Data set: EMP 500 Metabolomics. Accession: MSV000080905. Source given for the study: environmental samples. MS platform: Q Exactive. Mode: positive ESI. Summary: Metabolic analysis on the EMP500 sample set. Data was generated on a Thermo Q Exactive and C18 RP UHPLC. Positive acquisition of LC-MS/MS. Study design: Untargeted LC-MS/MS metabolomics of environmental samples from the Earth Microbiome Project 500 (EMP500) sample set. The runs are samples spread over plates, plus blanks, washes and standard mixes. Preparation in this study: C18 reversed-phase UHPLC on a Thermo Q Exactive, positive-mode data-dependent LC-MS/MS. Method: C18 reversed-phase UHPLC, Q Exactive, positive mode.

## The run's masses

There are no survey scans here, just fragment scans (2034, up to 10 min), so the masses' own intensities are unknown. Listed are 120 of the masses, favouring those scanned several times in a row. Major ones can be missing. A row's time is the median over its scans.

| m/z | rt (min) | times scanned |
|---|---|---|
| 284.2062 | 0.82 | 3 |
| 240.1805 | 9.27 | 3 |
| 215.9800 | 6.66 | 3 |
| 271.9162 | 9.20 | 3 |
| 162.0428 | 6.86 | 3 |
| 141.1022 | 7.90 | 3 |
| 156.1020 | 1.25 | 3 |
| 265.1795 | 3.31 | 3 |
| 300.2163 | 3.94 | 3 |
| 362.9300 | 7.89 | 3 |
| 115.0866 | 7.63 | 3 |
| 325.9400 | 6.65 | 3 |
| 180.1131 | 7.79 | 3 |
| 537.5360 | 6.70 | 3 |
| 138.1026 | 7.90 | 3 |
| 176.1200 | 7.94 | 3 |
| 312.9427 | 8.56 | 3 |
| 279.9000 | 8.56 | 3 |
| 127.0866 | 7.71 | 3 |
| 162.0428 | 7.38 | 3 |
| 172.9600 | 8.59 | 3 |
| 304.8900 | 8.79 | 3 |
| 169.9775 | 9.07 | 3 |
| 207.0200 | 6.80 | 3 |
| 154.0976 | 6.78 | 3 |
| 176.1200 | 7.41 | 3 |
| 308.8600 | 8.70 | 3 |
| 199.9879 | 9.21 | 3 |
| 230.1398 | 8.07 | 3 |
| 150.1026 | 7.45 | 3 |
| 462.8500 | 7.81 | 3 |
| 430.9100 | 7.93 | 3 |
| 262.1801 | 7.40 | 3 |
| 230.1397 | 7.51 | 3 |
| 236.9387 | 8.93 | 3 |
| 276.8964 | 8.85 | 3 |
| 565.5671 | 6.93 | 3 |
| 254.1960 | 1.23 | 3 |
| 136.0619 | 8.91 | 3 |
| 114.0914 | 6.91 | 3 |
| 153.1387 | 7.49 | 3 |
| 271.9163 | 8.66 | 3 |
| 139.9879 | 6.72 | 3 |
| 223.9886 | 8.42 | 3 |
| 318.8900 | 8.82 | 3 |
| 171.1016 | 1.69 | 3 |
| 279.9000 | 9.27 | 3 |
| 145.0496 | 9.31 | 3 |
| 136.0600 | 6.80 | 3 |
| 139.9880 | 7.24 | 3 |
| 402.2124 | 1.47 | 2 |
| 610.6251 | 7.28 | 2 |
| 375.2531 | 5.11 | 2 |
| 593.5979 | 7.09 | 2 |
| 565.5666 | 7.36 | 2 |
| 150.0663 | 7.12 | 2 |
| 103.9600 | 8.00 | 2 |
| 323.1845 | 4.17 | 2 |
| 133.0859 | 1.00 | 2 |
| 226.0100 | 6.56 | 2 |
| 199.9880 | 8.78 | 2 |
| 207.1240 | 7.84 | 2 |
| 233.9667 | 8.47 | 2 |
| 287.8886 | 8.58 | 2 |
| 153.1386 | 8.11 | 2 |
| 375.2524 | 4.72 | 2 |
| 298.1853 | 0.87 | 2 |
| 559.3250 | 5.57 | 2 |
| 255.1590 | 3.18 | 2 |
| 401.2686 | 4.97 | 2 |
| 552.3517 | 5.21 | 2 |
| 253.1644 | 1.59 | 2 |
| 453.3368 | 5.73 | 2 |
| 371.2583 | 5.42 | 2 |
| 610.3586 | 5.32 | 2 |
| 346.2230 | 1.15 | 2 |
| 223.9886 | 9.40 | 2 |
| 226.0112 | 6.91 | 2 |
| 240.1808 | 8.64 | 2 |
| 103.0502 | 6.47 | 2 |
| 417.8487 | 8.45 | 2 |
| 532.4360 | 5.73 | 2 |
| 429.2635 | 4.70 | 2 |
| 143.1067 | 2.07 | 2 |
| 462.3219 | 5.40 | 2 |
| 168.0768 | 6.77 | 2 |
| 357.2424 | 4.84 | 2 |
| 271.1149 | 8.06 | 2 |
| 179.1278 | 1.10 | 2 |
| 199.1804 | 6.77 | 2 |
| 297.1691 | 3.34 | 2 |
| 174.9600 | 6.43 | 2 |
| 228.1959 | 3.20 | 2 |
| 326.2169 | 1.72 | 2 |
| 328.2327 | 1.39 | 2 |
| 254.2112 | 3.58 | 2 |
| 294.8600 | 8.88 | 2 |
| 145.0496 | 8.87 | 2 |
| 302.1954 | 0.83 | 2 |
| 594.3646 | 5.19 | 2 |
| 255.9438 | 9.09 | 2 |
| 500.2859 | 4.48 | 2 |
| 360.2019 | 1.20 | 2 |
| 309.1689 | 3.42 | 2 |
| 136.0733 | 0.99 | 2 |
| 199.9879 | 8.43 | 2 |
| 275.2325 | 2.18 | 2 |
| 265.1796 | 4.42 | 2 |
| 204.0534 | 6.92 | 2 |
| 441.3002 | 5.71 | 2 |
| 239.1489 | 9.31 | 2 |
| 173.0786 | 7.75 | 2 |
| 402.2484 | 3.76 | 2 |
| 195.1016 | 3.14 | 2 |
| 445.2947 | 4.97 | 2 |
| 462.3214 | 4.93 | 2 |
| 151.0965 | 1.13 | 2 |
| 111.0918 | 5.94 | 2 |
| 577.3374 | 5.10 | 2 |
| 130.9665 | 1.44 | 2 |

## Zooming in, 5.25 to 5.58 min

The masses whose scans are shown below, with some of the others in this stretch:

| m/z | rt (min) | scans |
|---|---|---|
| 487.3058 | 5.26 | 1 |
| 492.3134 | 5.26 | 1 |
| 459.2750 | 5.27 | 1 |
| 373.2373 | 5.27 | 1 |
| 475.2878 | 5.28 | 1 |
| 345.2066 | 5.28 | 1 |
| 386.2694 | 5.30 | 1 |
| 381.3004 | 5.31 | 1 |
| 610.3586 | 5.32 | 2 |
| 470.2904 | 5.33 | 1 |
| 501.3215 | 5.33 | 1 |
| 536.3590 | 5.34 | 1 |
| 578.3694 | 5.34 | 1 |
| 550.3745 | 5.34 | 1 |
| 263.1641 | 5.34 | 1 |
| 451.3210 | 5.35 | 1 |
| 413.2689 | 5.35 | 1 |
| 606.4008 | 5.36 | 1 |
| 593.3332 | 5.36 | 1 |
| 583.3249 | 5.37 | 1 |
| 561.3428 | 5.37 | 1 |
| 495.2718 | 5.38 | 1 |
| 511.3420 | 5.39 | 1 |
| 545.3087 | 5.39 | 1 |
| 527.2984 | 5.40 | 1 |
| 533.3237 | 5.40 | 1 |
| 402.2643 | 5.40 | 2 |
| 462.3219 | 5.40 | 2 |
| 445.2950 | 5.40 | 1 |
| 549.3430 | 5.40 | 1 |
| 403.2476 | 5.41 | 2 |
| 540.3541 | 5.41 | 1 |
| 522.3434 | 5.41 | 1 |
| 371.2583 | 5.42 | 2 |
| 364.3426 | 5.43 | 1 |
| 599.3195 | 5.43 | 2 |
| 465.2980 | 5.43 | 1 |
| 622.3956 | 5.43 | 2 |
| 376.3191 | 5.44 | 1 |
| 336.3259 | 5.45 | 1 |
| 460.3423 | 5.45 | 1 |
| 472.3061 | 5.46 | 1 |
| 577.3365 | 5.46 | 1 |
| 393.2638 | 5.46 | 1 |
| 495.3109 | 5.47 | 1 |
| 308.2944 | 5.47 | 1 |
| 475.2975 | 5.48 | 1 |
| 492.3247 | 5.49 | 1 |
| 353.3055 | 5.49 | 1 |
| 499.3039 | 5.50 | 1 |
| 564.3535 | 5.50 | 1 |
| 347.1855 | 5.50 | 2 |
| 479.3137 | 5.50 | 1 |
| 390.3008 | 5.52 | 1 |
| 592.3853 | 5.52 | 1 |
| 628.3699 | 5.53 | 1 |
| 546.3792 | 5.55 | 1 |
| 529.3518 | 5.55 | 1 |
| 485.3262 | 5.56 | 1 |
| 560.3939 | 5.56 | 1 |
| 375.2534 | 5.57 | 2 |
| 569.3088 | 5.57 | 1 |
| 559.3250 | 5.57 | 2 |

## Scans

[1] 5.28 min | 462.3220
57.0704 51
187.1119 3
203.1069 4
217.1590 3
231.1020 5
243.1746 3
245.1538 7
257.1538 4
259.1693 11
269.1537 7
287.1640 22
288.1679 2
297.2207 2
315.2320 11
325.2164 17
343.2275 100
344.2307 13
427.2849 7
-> C27H44NO5+; most likely C27H40O5 as [M+NH4]+. No structure assigned. Confidence 0.97.
Annotated peaks:
- 427.2849 = C27H39O4+ (H2O + NH3 lost)
- 343.2275 = C22H31O3+
- 315.2320 = C21H31O2+
- 287.1640 = C18H23O3+
- 259.1693 = C17H23O2+
- 245.1538 = C16H21O2+
- 231.1020 = C14H15O3+
- 57.0704 = C4H9+

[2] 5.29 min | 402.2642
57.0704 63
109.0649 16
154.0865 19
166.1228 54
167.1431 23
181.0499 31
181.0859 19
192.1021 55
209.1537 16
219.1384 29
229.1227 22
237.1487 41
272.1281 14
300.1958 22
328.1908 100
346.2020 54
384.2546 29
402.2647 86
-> C24H36NO4+; most likely C24H35NO4 as [M+H]+. No structure assigned. Confidence 0.98.
Annotated peaks:
- 402.2647 = C24H36NO4+ (precursor)
- 384.2546 = C24H34NO3+ (H2O lost)
- 346.2020 = C20H28NO4+ (C4H8 lost)
- 328.1908 = C20H26NO3+ (C4H10O lost)
- 300.1958 = C19H26NO2+
- 272.1281 = C16H18NO3+
- 237.1487 = C14H21O3+
- 229.1227 = C15H17O2+
- 219.1384 = C14H19O2+
- 209.1537 = C13H21O2+
- 192.1021 = C11H14NO2+
- 181.0859 = C10H13O3+
- 181.0499 = C9H9O4+
- 167.1431 = C11H19O+
- 166.1228 = C10H16NO+
- 154.0865 = C8H12NO2+
- 109.0649 = C7H9O+
- 57.0704 = C4H9+

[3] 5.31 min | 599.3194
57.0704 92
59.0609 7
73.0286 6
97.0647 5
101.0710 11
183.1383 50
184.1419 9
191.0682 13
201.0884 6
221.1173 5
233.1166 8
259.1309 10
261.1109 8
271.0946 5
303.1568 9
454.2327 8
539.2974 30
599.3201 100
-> Tentatively Oleandrin, COC1CC(OC2CCC3(C)C(CCC4C3CCC3(C)C(C5=CC(=O)OC5)C(OC(C)=O)CC43O)C2)OC(C)C1O (C32H48O9, [M+Na]+). Confidence 0.56.
Structure candidates for C32H48O9 [M+Na]+, most likely first:
- Oleandrin, COC1CC(OC2CCC3(C)C(CCC4C3CCC3(C)C(C5=CC(=O)OC5)C(OC(C)=O)CC43O)C2)OC(C)C1O (0.56)
- not listed (0.44)
Annotated peaks:
- 599.3201 = C32H48NaO9+ (precursor)
- 539.2974 = C30H44NaO7+ (C2H4O2 lost)
- 303.1568 = C16H24NaO4+
- 271.0946 = C14H16NaO4+
- 259.1309 = C14H20NaO3+
- 233.1166 = C14H17O3+
- 221.1173 = C13H17O3+
- 201.0884 = C11H14NaO2+
- 191.0682 = C9H12NaO3+
- 183.1383 = C11H19O2+
- 97.0647 = C6H9O+
- 73.0286 = C3H5O2+
- 57.0704 = C4H9+

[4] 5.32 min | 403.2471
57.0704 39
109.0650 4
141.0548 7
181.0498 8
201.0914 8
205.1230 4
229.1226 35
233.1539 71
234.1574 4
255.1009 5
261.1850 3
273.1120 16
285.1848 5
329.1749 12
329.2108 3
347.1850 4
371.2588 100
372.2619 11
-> Ion formula probably C24H35O5+. Confidence 0.61.
Annotated peaks:
- 347.1850 = C20H27O5+ (C4H8 lost)
- 329.1749 = C20H25O4+ (C4H10O lost)
- 285.1848 = C19H25O2+
- 273.1120 = C16H17O4+
- 233.1539 = C15H21O2+
- 229.1226 = C15H17O2+
- 201.0914 = C13H13O2+
- 181.0498 = C9H9O4+
- 141.0548 = C7H9O3+
- 57.0704 = C4H9+

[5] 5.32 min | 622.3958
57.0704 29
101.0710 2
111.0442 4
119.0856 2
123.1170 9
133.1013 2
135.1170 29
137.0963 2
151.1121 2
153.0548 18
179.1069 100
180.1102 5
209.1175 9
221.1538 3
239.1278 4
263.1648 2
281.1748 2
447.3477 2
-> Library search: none. Formula candidates: C34H56NO9+ 0.43. Low-mass fragments fit 135.1170 C10H15+, 123.1170 C9H15+, 57.0704 C4H9+.

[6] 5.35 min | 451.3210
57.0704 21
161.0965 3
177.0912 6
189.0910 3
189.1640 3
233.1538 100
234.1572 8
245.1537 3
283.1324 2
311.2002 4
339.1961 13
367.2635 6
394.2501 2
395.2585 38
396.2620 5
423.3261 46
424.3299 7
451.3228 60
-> C30H43O3+; most likely C30H42O3 as [M+H]+. No structure assigned. Confidence 0.92.
Structure candidates for C30H42O3 [M+H]+, most likely first:
- CC(C)(C)C1=CC(=CC(=O)c2cc(C(C)(C)C)c(O)c(C(C)(C)C)c2)C=C(C(C)(C)C)C1=O (0.39)
- CC(C)(C)c1cc2c(c(C(C)(C)C)c1)OC(=O)C2c1cc(C(C)(C)C)c(O)c(C(C)(C)C)c1 (0.06)
- CC(C)(C)c1cc2c(c(C(C)(C)C)c1)OC1OC2Oc2c1cc(C(C)(C)C)cc2C(C)(C)C (0.06)
- not listed (0.49)
Annotated peaks:
- 451.3228 = C30H43O3+ (precursor)
- 423.3261 = C29H43O2+ (CO lost)
- 395.2585 = C26H35O3+ (C4H8 lost)
- 367.2635 = C25H35O2+ (C5H8O lost)
- 339.1961 = C22H27O3+
- 233.1538 = C15H21O2+
- 177.0912 = C11H13O2+
- 57.0704 = C4H9+

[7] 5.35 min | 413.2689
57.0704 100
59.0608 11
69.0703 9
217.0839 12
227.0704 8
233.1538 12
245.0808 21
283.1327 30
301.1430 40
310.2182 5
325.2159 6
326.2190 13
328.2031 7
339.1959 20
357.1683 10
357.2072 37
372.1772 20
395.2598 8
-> Ion formula probably C26H37O4+. Confidence 0.83.
Annotated peaks:
- 395.2598 = C26H35O3+ (H2O lost)
- 357.2072 = C22H29O4+ (C4H8 lost)
- 339.1959 = C22H27O3+ (C4H10O lost)
- 325.2159 = C22H29O2+ (C4H8O2 lost)
- 301.1430 = C18H21O4+
- 283.1327 = C18H19O3+
- 245.0808 = C14H13O4+
- 233.1538 = C15H21O2+
- 227.0704 = C14H11O3+
- 69.0703 = C5H9+
- 57.0704 = C4H9+

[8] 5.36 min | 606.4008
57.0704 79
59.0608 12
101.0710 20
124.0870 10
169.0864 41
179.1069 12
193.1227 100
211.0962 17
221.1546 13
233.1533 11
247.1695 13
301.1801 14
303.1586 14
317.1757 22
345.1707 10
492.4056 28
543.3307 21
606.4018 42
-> Ion formula probably C34H56NO8+. Confidence 0.64.
Annotated peaks:
- 606.4018 = C34H56NO8+ (precursor)
- 543.3307 = C32H47O7+
- 492.4056 = C30H54NO4+
- 345.1707 = C20H25O5+
- 317.1757 = C19H25O4+
- 303.1586 = C18H23O4+
- 301.1801 = C19H25O3+
- 247.1695 = C16H23O2+
- 233.1533 = C15H21O2+
- 221.1546 = C14H21O2+
- 211.0962 = C11H15O4+
- 193.1227 = C12H17O2+
- 179.1069 = C11H15O2+
- 169.0864 = C9H13O3+
- 57.0704 = C4H9+

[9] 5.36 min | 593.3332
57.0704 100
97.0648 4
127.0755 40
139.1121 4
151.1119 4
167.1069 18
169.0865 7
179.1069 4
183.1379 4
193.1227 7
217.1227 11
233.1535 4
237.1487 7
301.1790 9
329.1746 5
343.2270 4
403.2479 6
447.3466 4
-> Ion formula probably C32H49O10+. Another ion of the same compound would help confirm this. Confidence 0.70.
Annotated peaks:
- 403.2479 = C24H35O5+
- 329.1746 = C20H25O4+
- 301.1790 = C19H25O3+
- 237.1487 = C14H21O3+
- 233.1535 = C15H21O2+
- 217.1227 = C14H17O2+
- 193.1227 = C12H17O2+
- 183.1379 = C11H19O2+
- 179.1069 = C11H15O2+
- 169.0865 = C9H13O3+
- 167.1069 = C10H15O2+
- 139.1121 = C9H15O+
- 127.0755 = C7H11O2+
- 97.0648 = C6H9O+
- 57.0704 = C4H9+

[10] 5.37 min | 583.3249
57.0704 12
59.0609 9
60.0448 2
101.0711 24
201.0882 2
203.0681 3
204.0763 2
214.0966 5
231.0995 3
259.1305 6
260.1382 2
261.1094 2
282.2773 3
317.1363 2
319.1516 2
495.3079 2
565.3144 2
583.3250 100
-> Ion formula C32H48NaO8+; adduct and structure open. Another ion of the same compound would help confirm this.

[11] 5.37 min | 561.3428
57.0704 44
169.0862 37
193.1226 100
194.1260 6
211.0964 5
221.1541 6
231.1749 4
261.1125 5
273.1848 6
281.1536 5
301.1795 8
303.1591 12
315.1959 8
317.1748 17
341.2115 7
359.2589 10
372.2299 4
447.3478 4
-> C32H49O8+; most likely C32H48O8 as [M+H]+. No structure assigned. Confidence 0.84.
Annotated peaks:
- 359.2589 = C23H35O3+
- 341.2115 = C22H29O3+
- 317.1748 = C19H25O4+
- 315.1959 = C20H27O3+
- 303.1591 = C18H23O4+
- 301.1795 = C19H25O3+
- 281.1536 = C19H21O2+
- 273.1848 = C18H25O2+
- 261.1125 = C15H17O4+
- 221.1541 = C14H21O2+
- 211.0964 = C11H15O4+
- 193.1226 = C12H17O2+
- 169.0862 = C9H13O3+
- 57.0704 = C4H9+

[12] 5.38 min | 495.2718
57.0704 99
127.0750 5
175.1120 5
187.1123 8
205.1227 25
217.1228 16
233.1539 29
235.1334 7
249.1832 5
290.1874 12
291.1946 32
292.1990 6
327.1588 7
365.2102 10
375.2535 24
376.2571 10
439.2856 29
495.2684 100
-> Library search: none. Formula candidates: C28H40NaO6+ 0.13. Low-mass fragments fit 57.0704 C4H9+.

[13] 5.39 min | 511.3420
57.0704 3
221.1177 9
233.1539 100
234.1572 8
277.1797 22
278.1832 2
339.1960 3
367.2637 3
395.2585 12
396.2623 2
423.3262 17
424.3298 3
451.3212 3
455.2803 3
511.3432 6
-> C32H47O5+; most likely C32H46O5 as [M+H]+. No structure assigned. Confidence 0.93.
Annotated peaks:
- 511.3432 = C32H47O5+ (precursor)
- 423.3262 = C29H43O2+ (C3H4O3 lost)
- 395.2585 = C26H35O3+
- 277.1797 = C17H25O3+
- 233.1539 = C15H21O2+
- 221.1177 = C13H17O3+

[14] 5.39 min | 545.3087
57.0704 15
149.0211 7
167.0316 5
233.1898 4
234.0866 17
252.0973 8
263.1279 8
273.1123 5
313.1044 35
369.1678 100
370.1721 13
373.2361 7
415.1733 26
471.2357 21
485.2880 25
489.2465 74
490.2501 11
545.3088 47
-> C29H46NaO8+; most likely C29H46O8 as [M+Na]+. No structure assigned. Confidence 0.97.
Annotated peaks:
- 545.3088 = C29H46NaO8+ (precursor)
- 489.2465 = C25H38NaO8+ (C4H8 lost)
- 485.2880 = C27H42NaO6+ (C2H4O2 lost)
- 471.2357 = C25H36NaO7+ (C4H10O lost)
- 415.1733 = C21H28NaO7+
- 369.1678 = C20H26NaO5+
- 313.1044 = C16H18NaO5+
- 273.1123 = C16H17O4+
- 263.1279 = C15H19O4+
- 234.0866 = C11H15NaO4+•
- 233.1898 = C16H25O+
- 167.0316 = C6H8NaO4+
- 149.0211 = C6H6NaO3+
- 57.0704 = C4H9+

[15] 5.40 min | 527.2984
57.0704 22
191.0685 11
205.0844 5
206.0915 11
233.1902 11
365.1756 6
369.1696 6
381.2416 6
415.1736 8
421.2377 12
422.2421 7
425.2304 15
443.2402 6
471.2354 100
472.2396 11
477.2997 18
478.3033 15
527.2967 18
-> C29H44NaO7+; most likely C29H44O7 as [M+Na]+. No structure assigned. Confidence 0.87.
Annotated peaks:
- 527.2967 = C29H44NaO7+ (precursor)
- 471.2354 = C25H36NaO7+ (C4H8 lost)
- 443.2402 = C24H36NaO6+ (C5H8O lost)
- 415.1736 = C21H28NaO7+
- 369.1696 = C20H26NaO5+
- 233.1902 = C16H25O+
- 205.0844 = C10H14NaO3+
- 191.0685 = C9H12NaO3+
- 57.0704 = C4H9+

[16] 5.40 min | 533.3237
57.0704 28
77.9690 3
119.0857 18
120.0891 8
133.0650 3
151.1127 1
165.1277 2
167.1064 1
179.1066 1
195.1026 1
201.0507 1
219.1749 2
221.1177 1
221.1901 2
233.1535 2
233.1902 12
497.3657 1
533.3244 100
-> Elutes with scan 13, and the two masses fit one molecule, C32H46O5, as [M+H]+ there and [M+Na]+ here. So this ion is probably C32H46NaO5+.
Annotated peaks:
- 533.3244 = C32H46NaO5+ (precursor)
- 233.1902 = C16H25O+
- 233.1535 = C15H21O2+
- 221.1901 = C15H25O+
- 219.1749 = C15H23O+
- 165.1277 = C11H17O+
- 133.0650 = C9H9O+
- 119.0857 = C9H11+
- 57.0704 = C4H9+

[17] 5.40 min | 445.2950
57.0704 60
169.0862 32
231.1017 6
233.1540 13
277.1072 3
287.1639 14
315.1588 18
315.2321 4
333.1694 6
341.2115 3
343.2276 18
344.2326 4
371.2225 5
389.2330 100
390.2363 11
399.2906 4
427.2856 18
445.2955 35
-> Appears at about the same time as scan 1, and together they fit one molecule, C27H40O5, as [M+NH4]+ there and [M+H]+ here. So this ion is probably C27H41O5+.
Annotated peaks:
- 445.2955 = C27H41O5+ (precursor)
- 427.2856 = C27H39O4+ (H2O lost)
- 389.2330 = C23H33O5+ (C4H8 lost)
- 371.2225 = C23H31O4+ (C4H10O lost)
- 343.2276 = C22H31O3+
- 333.1694 = C19H25O5+
- 315.1588 = C19H23O4+
- 287.1639 = C18H23O3+
- 233.1540 = C15H21O2+
- 231.1017 = C14H15O3+
- 169.0862 = C9H13O3+
- 57.0704 = C4H9+

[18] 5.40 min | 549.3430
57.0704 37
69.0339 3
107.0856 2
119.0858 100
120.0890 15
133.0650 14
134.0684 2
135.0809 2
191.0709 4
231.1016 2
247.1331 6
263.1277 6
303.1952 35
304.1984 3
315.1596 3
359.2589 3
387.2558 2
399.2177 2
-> Ion formula probably C31H49O8+. Another ion of the same compound would help confirm this. Confidence 0.73.
Annotated peaks:
- 303.1952 = C19H27O3+
- 263.1277 = C15H19O4+
- 247.1331 = C15H19O3+
- 133.0650 = C9H9O+
- 119.0858 = C9H11+
- 57.0704 = C4H9+

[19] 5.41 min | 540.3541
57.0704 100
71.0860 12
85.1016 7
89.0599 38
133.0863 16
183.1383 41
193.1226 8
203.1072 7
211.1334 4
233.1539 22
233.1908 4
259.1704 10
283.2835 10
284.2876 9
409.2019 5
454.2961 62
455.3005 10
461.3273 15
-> Elutes with scan 14, and the two masses fit one molecule, C29H46O8, as [M+Na]+ there and [M+NH4]+ here. Without that clue: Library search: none. Formula candidates: C29H50NO8+ 0.55. If C29H50NO8+: peaks explained: 461.3273 C28H45O5+, 454.2961 C28H40NO4+, 259.1704 C17H23O2+, 233.1539 C15H21O2+, 203.1072 C13H15O2+, 193.1226 C12H17O2+, 183.1383 C11H19O2+, 85.1016 C6H13+, 71.0860 C5H11+, 57.0704 C4H9+.

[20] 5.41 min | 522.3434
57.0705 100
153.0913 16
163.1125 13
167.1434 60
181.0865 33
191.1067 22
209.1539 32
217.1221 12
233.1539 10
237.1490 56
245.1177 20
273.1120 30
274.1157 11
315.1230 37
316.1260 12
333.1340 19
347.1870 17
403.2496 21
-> Appears at about the same time as scan 15, and together they fit one molecule, C29H44O7, as [M+Na]+ there and [M+NH4]+ here. Without that clue: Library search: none. Formula candidates: C29H48NO7+ 0.40. Low-mass fragments fit 163.1125 C11H15O+, 57.0705 C4H9+.

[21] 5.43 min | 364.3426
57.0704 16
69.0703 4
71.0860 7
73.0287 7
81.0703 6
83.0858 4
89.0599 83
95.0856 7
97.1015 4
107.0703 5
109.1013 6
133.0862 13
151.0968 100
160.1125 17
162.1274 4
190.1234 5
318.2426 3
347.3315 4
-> C20H46NO4+; most likely C20H42O4 as [M+NH4]+. No structure assigned. Confidence 0.77.
Structure candidates for C20H42O4 [M+NH4]+, most likely first:
- 2-[2-(2-tetradecoxyethoxy)ethoxy]ethanol, CCCCCCCCCCCCCCOCCOCCOCCO (0.51)
- 2-[2-(2-tetradecan-2-yloxyethoxy)ethoxy]ethanol, CCCCCCCCCCCCC(C)OCCOCCOCCO (0.05)
- not listed (0.44)
Annotated peaks:
- 151.0968 = C6H15O4+
- 109.1013 = C8H13+
- 107.0703 = C4H11O3+
- 97.1015 = C7H13+
- 95.0856 = C7H11+
- 81.0703 = C6H9+
- 73.0287 = C3H5O2+
- 71.0860 = C5H11+
- 57.0704 = C4H9+

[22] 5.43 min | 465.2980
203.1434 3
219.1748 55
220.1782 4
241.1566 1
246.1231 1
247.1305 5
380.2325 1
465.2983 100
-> Ion formula probably C28H42NaO4+. Confidence 0.62.
Annotated peaks:
- 465.2983 = C28H42NaO4+ (precursor)
- 247.1305 = C13H20NaO3+
- 219.1748 = C15H23O+
- 203.1434 = C14H19O+

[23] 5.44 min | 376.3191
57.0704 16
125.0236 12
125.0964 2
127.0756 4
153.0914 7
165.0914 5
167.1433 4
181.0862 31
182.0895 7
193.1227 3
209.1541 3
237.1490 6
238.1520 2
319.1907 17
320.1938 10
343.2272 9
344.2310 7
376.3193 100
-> Ion formula C22H43NNaO2+; adduct and structure open. Another ion of the same compound would help confirm this.

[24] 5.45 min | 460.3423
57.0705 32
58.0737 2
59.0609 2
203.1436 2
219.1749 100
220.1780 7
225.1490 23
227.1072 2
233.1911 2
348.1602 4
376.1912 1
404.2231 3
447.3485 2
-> C28H46NO4+; most likely C28H42O4 as [M+NH4]+. No structure assigned. This scan alone may not settle the call. Confidence 0.75.
Annotated peaks:
- 225.1490 = C13H21O3+
- 219.1749 = C15H23O+
- 57.0705 = C4H9+

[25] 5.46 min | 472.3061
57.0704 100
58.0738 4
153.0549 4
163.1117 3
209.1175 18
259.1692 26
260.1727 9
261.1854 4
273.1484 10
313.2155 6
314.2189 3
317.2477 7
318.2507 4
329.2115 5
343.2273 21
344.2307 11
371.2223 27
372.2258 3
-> C28H42NO5+; most likely C28H38O5 as [M+NH4]+. No structure assigned. Confidence 0.91.
Annotated peaks:
- 371.2223 = C23H31O4+
- 343.2273 = C22H31O3+
- 329.2115 = C21H29O3+
- 317.2477 = C21H33O2+
- 313.2155 = C21H29O2+
- 273.1484 = C17H21O3+
- 259.1692 = C17H23O2+
- 209.1175 = C12H17O3+
- 57.0704 = C4H9+

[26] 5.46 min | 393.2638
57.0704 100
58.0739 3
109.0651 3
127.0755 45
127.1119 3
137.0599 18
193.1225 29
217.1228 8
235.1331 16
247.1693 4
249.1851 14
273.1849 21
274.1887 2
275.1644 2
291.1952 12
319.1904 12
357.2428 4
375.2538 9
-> Ion formula C23H37O5+; adduct and structure open. Confidence 0.96.
Annotated peaks:
- 375.2538 = C23H35O4+ (H2O lost)
- 319.1904 = C19H27O4+ (C4H10O lost)
- 291.1952 = C18H27O3+
- 273.1849 = C18H25O2+
- 249.1851 = C16H25O2+
- 235.1331 = C14H19O3+
- 217.1228 = C14H17O2+
- 193.1225 = C12H17O2+
- 137.0599 = C8H9O2+
- 127.0755 = C7H11O2+
- 57.0704 = C4H9+

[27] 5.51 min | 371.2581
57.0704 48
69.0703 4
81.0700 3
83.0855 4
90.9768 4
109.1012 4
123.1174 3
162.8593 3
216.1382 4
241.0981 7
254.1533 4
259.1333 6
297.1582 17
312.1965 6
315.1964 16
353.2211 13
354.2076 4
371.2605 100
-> Ion formula probably C24H35O3+. Confidence 0.75.
Annotated peaks:
- 371.2605 = C24H35O3+ (precursor)
- 315.1964 = C20H27O3+ (C4H8 lost)
- 259.1333 = C16H19O3+
- 123.1174 = C9H15+
- 109.1012 = C8H13+
- 83.0855 = C6H11+
- 81.0700 = C6H9+
- 69.0703 = C5H9+
- 57.0704 = C4H9+

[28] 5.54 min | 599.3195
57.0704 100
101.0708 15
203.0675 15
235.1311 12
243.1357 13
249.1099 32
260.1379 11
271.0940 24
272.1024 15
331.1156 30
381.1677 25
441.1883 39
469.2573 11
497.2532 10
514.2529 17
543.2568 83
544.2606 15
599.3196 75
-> Ion formula probably C32H48NaO9+. Another ion of the same compound would help confirm this. Confidence 0.74.
Annotated peaks:
- 599.3196 = C32H48NaO9+ (precursor)
- 543.2568 = C28H40NaO9+ (C4H8 lost)
- 514.2529 = C27H39NaO8+•
- 441.1883 = C23H30NaO7+
- 381.1677 = C21H26NaO5+
- 331.1156 = C16H20NaO6+
- 272.1024 = C14H17NaO4+•
- 271.0940 = C14H16NaO4+
- 260.1379 = C14H21NaO3+•
- 249.1099 = C12H18NaO4+
- 243.1357 = C14H20NaO2+
- 235.1311 = C12H20NaO3+
- 203.0675 = C10H12NaO3+
- 57.0704 = C4H9+

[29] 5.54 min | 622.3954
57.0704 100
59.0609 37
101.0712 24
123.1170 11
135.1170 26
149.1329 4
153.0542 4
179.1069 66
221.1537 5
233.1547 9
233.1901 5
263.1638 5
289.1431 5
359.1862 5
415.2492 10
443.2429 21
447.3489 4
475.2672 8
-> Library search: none. No formula scored well. Low-mass fragments fit 135.1170 C10H15+, 123.1170 C9H15+, 101.0712 C4H9N2O+, 59.0609 C2H7N2+, 57.0704 C4H9+.

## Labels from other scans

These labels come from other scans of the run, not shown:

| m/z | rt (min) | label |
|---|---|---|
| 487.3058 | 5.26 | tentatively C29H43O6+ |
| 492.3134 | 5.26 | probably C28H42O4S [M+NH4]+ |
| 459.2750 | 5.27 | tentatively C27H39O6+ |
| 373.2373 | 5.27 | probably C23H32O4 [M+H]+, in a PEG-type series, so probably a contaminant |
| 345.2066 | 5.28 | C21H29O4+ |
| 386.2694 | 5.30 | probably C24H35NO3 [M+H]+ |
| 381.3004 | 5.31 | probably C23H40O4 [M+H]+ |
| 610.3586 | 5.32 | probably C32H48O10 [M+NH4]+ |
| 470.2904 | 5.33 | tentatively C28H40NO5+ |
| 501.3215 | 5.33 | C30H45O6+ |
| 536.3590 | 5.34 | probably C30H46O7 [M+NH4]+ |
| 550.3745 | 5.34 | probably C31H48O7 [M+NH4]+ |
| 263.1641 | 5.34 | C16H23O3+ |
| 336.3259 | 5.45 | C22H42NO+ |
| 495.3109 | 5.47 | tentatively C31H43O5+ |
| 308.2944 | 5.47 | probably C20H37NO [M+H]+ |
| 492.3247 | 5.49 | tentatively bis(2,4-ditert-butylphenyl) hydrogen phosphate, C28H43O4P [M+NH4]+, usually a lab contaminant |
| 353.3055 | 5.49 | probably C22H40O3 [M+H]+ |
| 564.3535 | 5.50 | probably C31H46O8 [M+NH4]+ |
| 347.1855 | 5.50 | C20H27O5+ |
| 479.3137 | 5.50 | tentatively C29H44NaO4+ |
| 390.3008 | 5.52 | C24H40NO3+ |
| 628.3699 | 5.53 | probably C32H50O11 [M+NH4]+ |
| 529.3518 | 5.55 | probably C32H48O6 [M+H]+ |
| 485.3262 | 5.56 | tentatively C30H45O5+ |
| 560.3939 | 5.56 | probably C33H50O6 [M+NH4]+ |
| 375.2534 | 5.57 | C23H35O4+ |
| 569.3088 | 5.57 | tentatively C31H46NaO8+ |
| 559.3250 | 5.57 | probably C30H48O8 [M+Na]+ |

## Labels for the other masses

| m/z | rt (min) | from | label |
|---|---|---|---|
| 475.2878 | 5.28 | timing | probably [M+H]+ of the molecule that gives 492.3134 (C28H42O4S) |
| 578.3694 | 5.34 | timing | probably [M+NH4]+ of the molecule that gives 561.3428 (C32H48O8) |
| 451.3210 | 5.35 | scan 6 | probably C30H42O3 [M+H]+ |
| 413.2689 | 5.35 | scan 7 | tentatively C26H37O4+ |
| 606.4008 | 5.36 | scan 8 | tentatively C34H56NO8+ |
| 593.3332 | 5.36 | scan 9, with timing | probably [M+H]+ of the molecule that gives 610.3586 (C32H48O10) |
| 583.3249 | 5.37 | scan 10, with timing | probably [M+Na]+ of the molecule that gives 561.3428 (C32H48O8) |
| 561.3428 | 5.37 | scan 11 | probably C32H48O8 [M+H]+ |
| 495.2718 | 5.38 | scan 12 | unlabelled |
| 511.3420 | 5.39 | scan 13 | probably C32H46O5 [M+H]+ |
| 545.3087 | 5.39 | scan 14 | probably C29H46O8 [M+Na]+ |
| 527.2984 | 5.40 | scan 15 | probably C29H44O7 [M+Na]+ |
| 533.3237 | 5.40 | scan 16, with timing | probably [M+Na]+ of the molecule that gives 511.3420 (C32H46O5) |
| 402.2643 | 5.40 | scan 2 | probably C24H35NO4 [M+H]+ |
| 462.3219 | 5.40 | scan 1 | probably C27H40O5 [M+NH4]+ |
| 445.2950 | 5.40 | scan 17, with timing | probably [M+H]+ of the molecule that gives 462.3219 (C27H40O5) |
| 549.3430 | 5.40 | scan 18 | tentatively C31H49O8+ |
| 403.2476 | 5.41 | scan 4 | tentatively C24H35O5+ |
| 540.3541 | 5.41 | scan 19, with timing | probably [M+NH4]+ of the molecule that gives 545.3087 (C29H46O8) |
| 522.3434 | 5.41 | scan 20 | unlabelled |
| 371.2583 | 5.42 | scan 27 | tentatively C24H35O3+ |
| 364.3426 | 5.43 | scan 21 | probably C20H42O4 [M+NH4]+ |
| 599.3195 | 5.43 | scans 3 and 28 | tentatively Oleandrin, C32H48O9 [M+Na]+ |
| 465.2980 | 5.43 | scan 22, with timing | probably [M+Na]+ of the molecule that gives 460.3423 (C28H42O4) |
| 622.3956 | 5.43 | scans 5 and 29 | unlabelled |
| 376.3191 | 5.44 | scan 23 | probably C22H43NNaO2+ |
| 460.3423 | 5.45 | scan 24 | probably C28H42O4 [M+NH4]+ |
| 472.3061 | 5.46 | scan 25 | probably C28H38O5 [M+NH4]+ |
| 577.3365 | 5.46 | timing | probably [M+H]+ of the molecule that gives 599.3195 (tentatively Oleandrin) |
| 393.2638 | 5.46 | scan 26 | C23H37O5+ |
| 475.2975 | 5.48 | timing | probably [M+H]+ of the molecule that gives 492.3247 (C28H43O4P), usually a lab contaminant |
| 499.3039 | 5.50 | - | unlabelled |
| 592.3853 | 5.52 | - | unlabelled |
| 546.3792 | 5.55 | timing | probably [M+NH4]+ of the molecule that gives 529.3518 (C32H48O6) |

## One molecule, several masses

- At 5.26 min, 2 masses probably come from one molecule, C28H42O4S: 492.3134 [M+NH4]+ and 475.2878 [M+H]+.
- At 5.32 min, 2 masses probably come from one molecule, C32H48O10: 610.3586 [M+NH4]+ and 593.3332 [M+H]+.
- At 5.37 min, 3 masses probably come from one molecule, C32H48O8: 561.3428 [M+H]+, 583.3249 [M+Na]+ and 578.3694 [M+NH4]+.
- At 5.39 min, 2 masses probably come from one molecule, C32H46O5: 511.3420 [M+H]+ and 533.3237 [M+Na]+.
- At 5.39 min, 2 masses probably come from one molecule, C29H46O8: 545.3087 [M+Na]+ and 540.3541 [M+NH4]+.
- At 5.40 min, 2 masses probably come from one molecule, C27H40O5: 462.3219 [M+NH4]+ and 445.2950 [M+H]+.
- At 5.43 min, 2 masses probably come from one molecule, tentatively Oleandrin (C32H48O9): 599.3195 [M+Na]+ and 577.3365 [M+H]+.
- At 5.45 min, 2 masses probably come from one molecule, C28H42O4: 460.3423 [M+NH4]+ and 465.2980 [M+Na]+.
- At 5.49 min, 2 masses probably come from one molecule, tentatively bis(2,4-ditert-butylphenyl) hydrogen phosphate (C28H43O4P), usually a lab contaminant: 492.3247 [M+NH4]+ and 475.2975 [M+H]+.
- At 5.55 min, 2 masses probably come from one molecule, C32H48O6: 529.3518 [M+H]+ and 546.3792 [M+NH4]+.